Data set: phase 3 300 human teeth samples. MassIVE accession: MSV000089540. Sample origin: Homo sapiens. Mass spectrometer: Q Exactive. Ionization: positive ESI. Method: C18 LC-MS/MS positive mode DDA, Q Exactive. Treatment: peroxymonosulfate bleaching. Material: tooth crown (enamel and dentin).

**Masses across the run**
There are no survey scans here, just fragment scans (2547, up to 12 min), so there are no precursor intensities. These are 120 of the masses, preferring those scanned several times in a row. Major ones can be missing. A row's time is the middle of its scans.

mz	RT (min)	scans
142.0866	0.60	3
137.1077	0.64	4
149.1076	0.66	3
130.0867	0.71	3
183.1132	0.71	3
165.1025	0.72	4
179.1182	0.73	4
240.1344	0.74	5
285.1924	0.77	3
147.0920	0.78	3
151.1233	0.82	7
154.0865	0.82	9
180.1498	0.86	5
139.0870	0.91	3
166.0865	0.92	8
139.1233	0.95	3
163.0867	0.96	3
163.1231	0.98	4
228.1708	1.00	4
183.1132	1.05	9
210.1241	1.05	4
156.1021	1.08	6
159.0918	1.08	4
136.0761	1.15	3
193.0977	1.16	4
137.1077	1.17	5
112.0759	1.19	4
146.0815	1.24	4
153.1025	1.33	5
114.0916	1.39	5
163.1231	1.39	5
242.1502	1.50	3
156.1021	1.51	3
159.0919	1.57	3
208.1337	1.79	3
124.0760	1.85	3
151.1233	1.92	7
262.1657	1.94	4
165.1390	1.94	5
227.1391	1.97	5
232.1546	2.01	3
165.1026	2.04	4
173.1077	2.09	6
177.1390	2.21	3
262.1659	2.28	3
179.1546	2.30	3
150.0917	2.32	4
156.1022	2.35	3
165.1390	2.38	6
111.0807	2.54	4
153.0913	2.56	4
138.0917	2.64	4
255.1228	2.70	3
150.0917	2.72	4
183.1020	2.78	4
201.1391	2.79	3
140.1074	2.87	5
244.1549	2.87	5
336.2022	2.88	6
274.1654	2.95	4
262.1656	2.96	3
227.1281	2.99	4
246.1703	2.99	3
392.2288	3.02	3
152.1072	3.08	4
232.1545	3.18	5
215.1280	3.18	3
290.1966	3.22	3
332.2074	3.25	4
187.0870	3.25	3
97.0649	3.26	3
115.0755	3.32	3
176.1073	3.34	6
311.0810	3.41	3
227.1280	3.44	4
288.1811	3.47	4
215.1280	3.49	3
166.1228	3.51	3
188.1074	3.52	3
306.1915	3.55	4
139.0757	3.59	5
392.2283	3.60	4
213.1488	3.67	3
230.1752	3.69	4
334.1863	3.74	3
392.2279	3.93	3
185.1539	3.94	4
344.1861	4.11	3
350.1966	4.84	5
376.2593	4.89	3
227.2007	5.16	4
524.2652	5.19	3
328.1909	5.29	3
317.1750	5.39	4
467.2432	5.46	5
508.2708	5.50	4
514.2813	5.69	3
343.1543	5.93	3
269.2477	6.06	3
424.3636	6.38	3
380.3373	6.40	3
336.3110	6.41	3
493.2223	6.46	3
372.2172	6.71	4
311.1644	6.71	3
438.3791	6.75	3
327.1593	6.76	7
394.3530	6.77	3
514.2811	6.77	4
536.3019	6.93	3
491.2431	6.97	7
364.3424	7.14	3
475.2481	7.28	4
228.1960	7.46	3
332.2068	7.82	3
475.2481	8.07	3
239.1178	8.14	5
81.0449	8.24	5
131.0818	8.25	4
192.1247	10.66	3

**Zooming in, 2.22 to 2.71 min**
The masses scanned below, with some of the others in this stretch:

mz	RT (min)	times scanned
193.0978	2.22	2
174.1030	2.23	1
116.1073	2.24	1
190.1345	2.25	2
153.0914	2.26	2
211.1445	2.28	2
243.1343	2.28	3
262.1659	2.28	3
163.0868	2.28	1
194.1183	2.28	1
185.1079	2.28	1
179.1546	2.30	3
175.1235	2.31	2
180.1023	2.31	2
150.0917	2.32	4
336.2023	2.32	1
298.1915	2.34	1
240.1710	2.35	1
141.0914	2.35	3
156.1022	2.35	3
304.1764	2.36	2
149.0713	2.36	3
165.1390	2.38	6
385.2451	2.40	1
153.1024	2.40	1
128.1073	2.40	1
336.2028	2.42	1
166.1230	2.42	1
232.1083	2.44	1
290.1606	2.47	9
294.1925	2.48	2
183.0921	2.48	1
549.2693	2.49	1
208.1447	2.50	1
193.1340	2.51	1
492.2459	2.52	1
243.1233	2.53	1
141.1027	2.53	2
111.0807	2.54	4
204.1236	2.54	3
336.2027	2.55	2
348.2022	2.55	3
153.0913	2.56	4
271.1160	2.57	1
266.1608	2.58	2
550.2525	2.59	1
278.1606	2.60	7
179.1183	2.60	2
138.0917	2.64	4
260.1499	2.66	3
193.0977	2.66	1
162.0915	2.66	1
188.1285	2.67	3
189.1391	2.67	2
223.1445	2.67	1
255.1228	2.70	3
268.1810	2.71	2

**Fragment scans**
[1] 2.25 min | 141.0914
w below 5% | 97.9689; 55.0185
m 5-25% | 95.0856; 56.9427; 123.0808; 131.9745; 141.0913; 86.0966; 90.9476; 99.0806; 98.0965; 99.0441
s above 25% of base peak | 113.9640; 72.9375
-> Precursor loses H2O to 123.0808, CH2O2 to 95.0856. Small ions: 123.0808 C8H11O+, 99.0806 C6H11O+, 99.0441 C5H7O2+, 95.0856 C7H11+. No formula scored well. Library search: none.

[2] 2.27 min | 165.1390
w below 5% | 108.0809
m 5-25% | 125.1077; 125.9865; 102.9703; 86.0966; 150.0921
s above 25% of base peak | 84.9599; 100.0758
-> Ion formula probably C10H17N2+. A better scan would help confirm this. Some main peaks are unassigned, so the spectrum may be mixed.

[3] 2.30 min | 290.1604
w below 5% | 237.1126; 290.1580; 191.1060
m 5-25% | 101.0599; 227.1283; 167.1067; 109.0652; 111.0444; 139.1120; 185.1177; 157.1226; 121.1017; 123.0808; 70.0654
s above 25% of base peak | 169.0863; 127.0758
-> Composition C13H24NO6+; not identified further.
Peak assignments:
  101.0599 C5H9O2+
  109.0652 C7H9O+
  111.0444 C6H7O2+
  121.1017 C9H13+
  123.0808 C8H11O+
  127.0758 C7H11O2+
  139.1120 C9H15O+
  157.1226 C9H17O2+
  167.1067 C10H15O2+
  169.0863 C9H13O3+
  185.1177 C10H17O3+
  227.1283 C12H19O4+ loss of CH5NO2
  237.1126 C13H17O4+ loss of 2 H2O + NH3
  290.1580 C13H24NO6+ precursor

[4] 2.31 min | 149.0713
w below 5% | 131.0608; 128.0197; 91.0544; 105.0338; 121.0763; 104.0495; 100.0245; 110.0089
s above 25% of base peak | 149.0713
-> Ion C8H9N2O+, likely [M+H]+ of C8H8N2O; structure open.
Peak assignments:
  91.0544 C7H7+ loss of CH2N2O
  104.0495 C7H6N+ loss of CH3NO
  105.0338 C7H5O+ loss of CH4N2
  121.0763 C7H9N2+ loss of CO
  131.0608 C8H7N2+ loss of H2O
  149.0713 C8H9N2O+ precursor

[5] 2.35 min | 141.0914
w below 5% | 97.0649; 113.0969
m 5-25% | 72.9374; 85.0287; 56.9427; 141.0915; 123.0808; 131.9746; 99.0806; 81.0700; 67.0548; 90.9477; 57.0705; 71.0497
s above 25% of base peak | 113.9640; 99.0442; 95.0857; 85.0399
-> Ion C8H13O2+, likely [M+H]+ of C8H12O2; structure open.

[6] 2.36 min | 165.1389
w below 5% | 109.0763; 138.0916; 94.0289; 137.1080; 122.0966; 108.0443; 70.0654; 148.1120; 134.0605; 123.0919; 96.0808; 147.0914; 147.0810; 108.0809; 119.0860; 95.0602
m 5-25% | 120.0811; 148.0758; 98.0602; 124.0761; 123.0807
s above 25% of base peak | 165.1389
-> Ion formula probably C10H17N2+.

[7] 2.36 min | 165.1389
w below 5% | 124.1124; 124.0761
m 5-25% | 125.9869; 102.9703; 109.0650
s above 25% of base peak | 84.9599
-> Ion formula probably C10H17N2+. A better scan would help confirm this. Some main peaks are unassigned, so the spectrum may be mixed.

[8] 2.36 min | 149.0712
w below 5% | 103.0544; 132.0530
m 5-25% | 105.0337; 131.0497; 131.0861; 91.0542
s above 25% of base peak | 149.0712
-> Ion C8H9N2O+, likely [M+H]+ of C8H8N2O; structure open.

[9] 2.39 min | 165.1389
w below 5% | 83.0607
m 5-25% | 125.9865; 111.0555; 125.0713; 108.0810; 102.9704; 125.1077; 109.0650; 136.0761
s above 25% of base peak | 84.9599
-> Composition C10H17N2+; not identified further. A better scan would help confirm this. Some main peaks are unassigned, so the spectrum may be mixed.

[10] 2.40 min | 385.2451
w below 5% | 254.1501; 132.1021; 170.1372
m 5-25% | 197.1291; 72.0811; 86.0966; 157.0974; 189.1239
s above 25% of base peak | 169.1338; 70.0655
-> Ion C18H33N4O5+, likely [M+H]+ of C18H32N4O5; structure open. Likely class: Polypeptides.
Peak assignments:
  70.0655 C4H8N+
  72.0811 C4H10N+
  86.0966 C5H12N+
  132.1021 C6H14NO2+
  157.0974 C7H13N2O2+
  169.1338 C9H17N2O+
  189.1239 C8H17N2O3+
  197.1291 C10H17N2O2+
  254.1501 C12H20N3O3+

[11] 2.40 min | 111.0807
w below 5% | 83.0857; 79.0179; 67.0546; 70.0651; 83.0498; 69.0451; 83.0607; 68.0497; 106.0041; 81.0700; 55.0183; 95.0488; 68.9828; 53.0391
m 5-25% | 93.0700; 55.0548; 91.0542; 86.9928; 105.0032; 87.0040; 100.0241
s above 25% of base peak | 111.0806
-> Precursor loses H2O to 93.0700, CO to 83.0857, C2H4 to 83.0498, CH2O to 81.0700. Small ions: 93.0700 C7H9+, 83.0857 C6H11+, 83.0607 C4H7N2+, 83.0498 C5H7O+, 81.0700 C6H9+, 70.0651 C4H8N+, 69.0451 C3H5N2+, 68.0497 C4H6N+, 67.0546 C5H7+, 55.0548 C4H7+, 55.0183 C3H3O+, 53.0391 C4H5+. No formula scored well. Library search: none.

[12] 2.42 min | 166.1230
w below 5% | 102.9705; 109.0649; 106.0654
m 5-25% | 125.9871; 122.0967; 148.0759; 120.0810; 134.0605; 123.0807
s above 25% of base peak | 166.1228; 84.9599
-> Ion formula probably C10H16NO+. May be an in-source fragment.

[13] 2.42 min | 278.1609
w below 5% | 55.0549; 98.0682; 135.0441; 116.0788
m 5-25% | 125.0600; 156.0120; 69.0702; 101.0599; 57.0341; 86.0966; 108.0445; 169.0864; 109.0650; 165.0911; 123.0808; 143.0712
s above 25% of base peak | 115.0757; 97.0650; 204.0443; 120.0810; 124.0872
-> Ion formula probably C12H24NO6+.
Peak assignments:
  55.0549 C4H7+
  57.0341 C3H5O+
  69.0702 C5H9+
  97.0650 C6H9O+
  101.0599 C5H9O2+
  109.0650 C7H9O+
  115.0757 C6H11O2+
  123.0808 C8H11O+
  125.0600 C7H9O2+
  135.0441 C8H7O2+
  143.0712 C7H11O3+
  165.0911 C10H13O2+
  169.0864 C9H13O3+

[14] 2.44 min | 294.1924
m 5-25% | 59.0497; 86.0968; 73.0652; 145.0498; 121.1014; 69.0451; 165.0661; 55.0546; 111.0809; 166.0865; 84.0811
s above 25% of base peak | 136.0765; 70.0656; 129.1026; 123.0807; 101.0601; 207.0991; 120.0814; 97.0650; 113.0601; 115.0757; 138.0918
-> Ion formula probably C13H28NO6+. This ion alone may not settle the call.
Peak assignments:
  55.0546 C4H7+
  59.0497 C3H7O+
  70.0656 C4H8N+
  73.0652 C4H9O+
  84.0811 C5H10N+
  86.0968 C5H12N+
  97.0650 C6H9O+
  101.0601 C5H9O2+
  111.0809 C7H11O+
  113.0601 C6H9O2+
  115.0757 C6H11O2+
  120.0814 C8H10N+
  121.1014 C9H13+
  123.0807 C8H11O+
  136.0765 C8H10NO+
  138.0918 C8H12NO+
  145.0498 C6H9O4+

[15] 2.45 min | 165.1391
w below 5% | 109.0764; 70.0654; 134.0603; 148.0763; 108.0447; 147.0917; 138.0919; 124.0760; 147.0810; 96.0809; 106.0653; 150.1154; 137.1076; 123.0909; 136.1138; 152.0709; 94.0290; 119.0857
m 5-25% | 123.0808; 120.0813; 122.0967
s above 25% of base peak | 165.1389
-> Ion formula probably C10H17N2+.

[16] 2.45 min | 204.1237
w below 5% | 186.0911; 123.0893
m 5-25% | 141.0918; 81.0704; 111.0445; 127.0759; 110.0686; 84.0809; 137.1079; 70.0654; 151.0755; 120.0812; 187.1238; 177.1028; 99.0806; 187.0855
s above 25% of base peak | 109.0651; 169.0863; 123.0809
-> Precursor loses H2O + NH3 to 169.0863. Small ions: 137.1079 C8H13N2+, 127.0759 C7H11O2+, 99.0806 C6H11O+, 84.0809 C5H10N+, 81.0704 C6H9+, 70.0654 C4H8N+. Formula candidates: C9H18NO4+ 0.28. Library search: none.

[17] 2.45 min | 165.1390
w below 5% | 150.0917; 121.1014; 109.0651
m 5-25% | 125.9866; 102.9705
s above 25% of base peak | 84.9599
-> Ion formula probably C10H17N2+. A better scan would help confirm this. Some main peaks are unassigned, so the spectrum may be mixed.

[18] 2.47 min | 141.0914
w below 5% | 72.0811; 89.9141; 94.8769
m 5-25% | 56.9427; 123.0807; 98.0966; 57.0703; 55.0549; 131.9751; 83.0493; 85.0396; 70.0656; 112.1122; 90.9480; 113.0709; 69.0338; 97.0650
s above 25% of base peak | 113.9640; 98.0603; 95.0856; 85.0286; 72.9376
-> Ion C8H13O2+, likely [M+H]+ of C8H12O2; structure open.

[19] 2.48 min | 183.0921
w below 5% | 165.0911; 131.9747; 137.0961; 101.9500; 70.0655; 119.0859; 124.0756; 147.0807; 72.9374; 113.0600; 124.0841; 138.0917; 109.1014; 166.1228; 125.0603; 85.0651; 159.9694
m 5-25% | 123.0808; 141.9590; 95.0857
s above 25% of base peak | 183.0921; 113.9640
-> Small ions: 119.0859 C9H11+, 109.1014 C8H13+, 95.0857 C7H11+. No formula scored well. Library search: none.

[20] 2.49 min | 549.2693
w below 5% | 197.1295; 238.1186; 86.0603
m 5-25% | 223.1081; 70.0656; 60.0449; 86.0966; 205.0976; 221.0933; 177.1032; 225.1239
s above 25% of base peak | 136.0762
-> Small ions: 136.0762 C8H10NO+, 86.0966 C5H12N+, 70.0656 C4H8N+, 60.0449 C2H6NO+. Often a marker: 136.0762 (tyrosine immonium), 70.0656 (proline immonium); isomers are possible. No formula scored well. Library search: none.

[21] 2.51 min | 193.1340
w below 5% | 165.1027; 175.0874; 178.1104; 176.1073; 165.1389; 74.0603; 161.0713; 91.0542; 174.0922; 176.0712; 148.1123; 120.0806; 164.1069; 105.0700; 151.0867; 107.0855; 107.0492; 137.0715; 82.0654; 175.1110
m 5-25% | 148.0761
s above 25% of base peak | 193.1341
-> Ion formula probably C11H17N2O+. A better scan would help confirm this.
Peak assignments:
  74.0603 C3H8NO+
  82.0654 C5H8N+
  91.0542 C7H7+
  105.0700 C8H9+ loss of C3H8N2O
  107.0492 C7H7O+ loss of C4H10N2
  107.0855 C8H11+ loss of C3H6N2O
  120.0806 C8H10N+ loss of C3H7NO
  137.0715 C7H9N2O+ loss of C4H8
  148.0761 C9H10NO+ loss of C2H7N
  148.1123 C10H14N+ loss of CH3NO
  151.0867 C8H11N2O+ loss of C3H6
  164.1069 C10H14NO+ loss of CH3N
  165.1027 C9H13N2O+ loss of C2H4
  165.1389 C10H17N2+ loss of CO
  176.1073 C11H14NO+ loss of NH3
  178.1104 C10H14N2O+•
  193.1341 C11H17N2O+ precursor

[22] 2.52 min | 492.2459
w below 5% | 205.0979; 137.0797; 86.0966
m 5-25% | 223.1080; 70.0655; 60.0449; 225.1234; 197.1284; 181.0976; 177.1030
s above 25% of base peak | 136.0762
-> Ion C23H34N5O7+, likely [M+H]+ of C23H33N5O7; structure open.
Peak assignments:
  60.0449 C2H6NO+
  70.0655 C4H8N+
  86.0966 C5H12N+
  136.0762 C8H10NO+
  177.1030 C10H13N2O+
  181.0976 C9H13N2O2+
  197.1284 C10H17N2O2+
  205.0979 C11H13N2O2+
  223.1080 C11H15N2O3+
  225.1234 C11H17N2O3+

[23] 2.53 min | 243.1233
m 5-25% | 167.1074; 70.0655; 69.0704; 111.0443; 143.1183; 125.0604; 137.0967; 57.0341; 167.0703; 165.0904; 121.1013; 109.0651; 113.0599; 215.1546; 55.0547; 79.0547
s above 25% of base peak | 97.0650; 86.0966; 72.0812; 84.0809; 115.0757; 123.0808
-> Precursor loses C6H10O4 to 97.0650. Small ions: 167.1074 C10H15O2+, 137.0967 C9H13O+, 125.0604 C7H9O2+, 123.0808 C8H11O+, 121.1013 C9H13+, 115.0757 C6H11O2+, 113.0599 C6H9O2+, 111.0443 C6H7O2+, 109.0651 C7H9O+, 97.0650 C6H9O+, 86.0966 C5H12N+, 84.0809 C5H10N+, 79.0547 C6H7+, 72.0812 C4H10N+, 70.0655 C4H8N+, 69.0704 C5H9+, 57.0341 C3H5O+, 55.0547 C4H7+. Often a marker: 86.0966 (leucine or isoleucine immonium), 84.0809 (lysine or pipecolate immonium), 70.0655 (proline immonium); isomers are possible. No formula scored well. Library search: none.

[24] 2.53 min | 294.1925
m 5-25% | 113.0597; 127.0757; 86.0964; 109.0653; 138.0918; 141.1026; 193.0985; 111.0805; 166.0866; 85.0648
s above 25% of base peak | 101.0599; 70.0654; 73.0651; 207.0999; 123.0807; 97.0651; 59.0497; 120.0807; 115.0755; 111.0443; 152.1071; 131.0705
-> Ion formula probably C13H28NO6+. This ion alone may not settle the call.
Peak assignments:
  59.0497 C3H7O+
  70.0654 C4H8N+
  73.0651 C4H9O+
  85.0648 C5H9O+
  86.0964 C5H12N+
  97.0651 C6H9O+
  101.0599 C5H9O2+
  109.0653 C7H9O+
  111.0443 C6H7O2+
  111.0805 C7H11O+
  113.0597 C6H9O2+
  115.0755 C6H11O2+
  120.0807 C8H10N+
  123.0807 C8H11O+
  127.0757 C7H11O2+
  131.0705 C6H11O3+
  138.0918 C8H12NO+
  152.1071 C9H14NO+

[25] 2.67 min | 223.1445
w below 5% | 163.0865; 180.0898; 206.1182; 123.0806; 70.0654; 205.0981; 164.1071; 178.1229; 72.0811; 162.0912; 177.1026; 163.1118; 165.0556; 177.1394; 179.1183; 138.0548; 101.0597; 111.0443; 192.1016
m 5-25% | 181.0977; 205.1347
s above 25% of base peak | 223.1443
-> Composition C12H19N2O2+; not identified further.
Peak assignments:
  70.0654 C4H8N+
  72.0811 C4H10N+
  101.0597 C5H9O2+
  111.0443 C6H7O2+
  123.0806 C8H11O+
  138.0548 C7H8NO2+ loss of C5H11N
  162.0912 C10H12NO+ loss of C2H7NO
  163.0865 C9H11N2O+ loss of C3H8O
  163.1118 C11H15O+ loss of CH4N2O
  164.1071 C10H14NO+ loss of C2H5NO
  177.1026 C10H13N2O+ loss of C2H6O
  177.1394 C11H17N2+ loss of CH2O2
  178.1229 C11H16NO+ loss of CH3NO
  179.1183 C10H15N2O+ loss of C2H4O
  180.0898 C9H12N2O2+•
  181.0977 C9H13N2O2+ loss of C3H6
  192.1016 C11H14NO2+ loss of CH5N
  205.1347 C12H17N2O+ loss of H2O
  206.1182 C12H16NO2+ loss of NH3
  223.1443 C12H19N2O2+ precursor

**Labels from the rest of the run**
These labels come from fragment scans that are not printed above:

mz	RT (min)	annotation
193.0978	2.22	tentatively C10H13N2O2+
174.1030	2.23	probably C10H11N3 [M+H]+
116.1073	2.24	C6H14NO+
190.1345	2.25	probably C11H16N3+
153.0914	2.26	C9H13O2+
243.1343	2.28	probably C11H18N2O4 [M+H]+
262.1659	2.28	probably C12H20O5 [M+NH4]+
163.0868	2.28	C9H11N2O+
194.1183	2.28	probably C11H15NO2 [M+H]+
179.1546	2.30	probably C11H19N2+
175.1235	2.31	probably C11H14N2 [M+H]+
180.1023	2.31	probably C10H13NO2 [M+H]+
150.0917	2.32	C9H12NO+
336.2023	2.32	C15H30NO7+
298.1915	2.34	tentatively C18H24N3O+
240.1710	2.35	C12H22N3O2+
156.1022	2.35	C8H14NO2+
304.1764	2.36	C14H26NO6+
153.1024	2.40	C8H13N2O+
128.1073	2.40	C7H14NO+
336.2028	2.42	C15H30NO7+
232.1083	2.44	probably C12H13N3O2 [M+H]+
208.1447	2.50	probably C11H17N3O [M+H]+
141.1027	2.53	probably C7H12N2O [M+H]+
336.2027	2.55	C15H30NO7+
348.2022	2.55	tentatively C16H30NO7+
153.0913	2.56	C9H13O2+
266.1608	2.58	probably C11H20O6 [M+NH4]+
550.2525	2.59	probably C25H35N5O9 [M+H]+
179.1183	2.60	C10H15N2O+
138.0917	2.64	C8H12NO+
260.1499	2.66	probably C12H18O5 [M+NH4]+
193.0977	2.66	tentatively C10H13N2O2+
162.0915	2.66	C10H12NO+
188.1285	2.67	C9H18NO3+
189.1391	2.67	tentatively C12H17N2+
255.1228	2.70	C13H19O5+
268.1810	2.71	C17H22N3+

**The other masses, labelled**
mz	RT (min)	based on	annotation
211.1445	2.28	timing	probably [M+NH4]+ of the molecule that gives 194.1183 (C11H15NO2)
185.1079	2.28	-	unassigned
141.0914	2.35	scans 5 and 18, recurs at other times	probably C8H12O2 [M+H]+ (perhaps background, or a peak's tail)
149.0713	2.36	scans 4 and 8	probably C8H8N2O [M+H]+
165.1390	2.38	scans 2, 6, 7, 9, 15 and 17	tentatively C10H17N2+ (the spectrum may be mixed)
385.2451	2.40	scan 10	probably C18H32N4O5 [M+H]+
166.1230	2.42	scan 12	tentatively C10H16NO+
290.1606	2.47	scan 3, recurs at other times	C13H24NO6+ (perhaps background, or a peak's tail)
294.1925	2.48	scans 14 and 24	tentatively C13H28NO6+
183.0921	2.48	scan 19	unassigned
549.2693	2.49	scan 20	unassigned
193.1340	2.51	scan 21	tentatively C11H17N2O+
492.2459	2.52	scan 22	probably C23H33N5O7 [M+H]+
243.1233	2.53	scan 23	unassigned
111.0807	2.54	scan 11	unassigned
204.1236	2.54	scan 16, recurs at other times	unassigned (perhaps background, or a peak's tail)
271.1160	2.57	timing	probably [M+Na]+ of the molecule that gives 266.1608 (C11H20O6)
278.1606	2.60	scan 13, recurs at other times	tentatively C12H24NO6+ (perhaps background, or a peak's tail)
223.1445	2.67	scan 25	C12H19N2O2+

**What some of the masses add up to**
- At 2.28 min, 2 masses probably come from one molecule, C11H15NO2: 194.1183 [M+H]+ and 211.1445 [M+NH4]+.
- At 2.58 min, 2 masses probably come from one molecule, C11H20O6: 266.1608 [M+NH4]+ and 271.1160 [M+Na]+.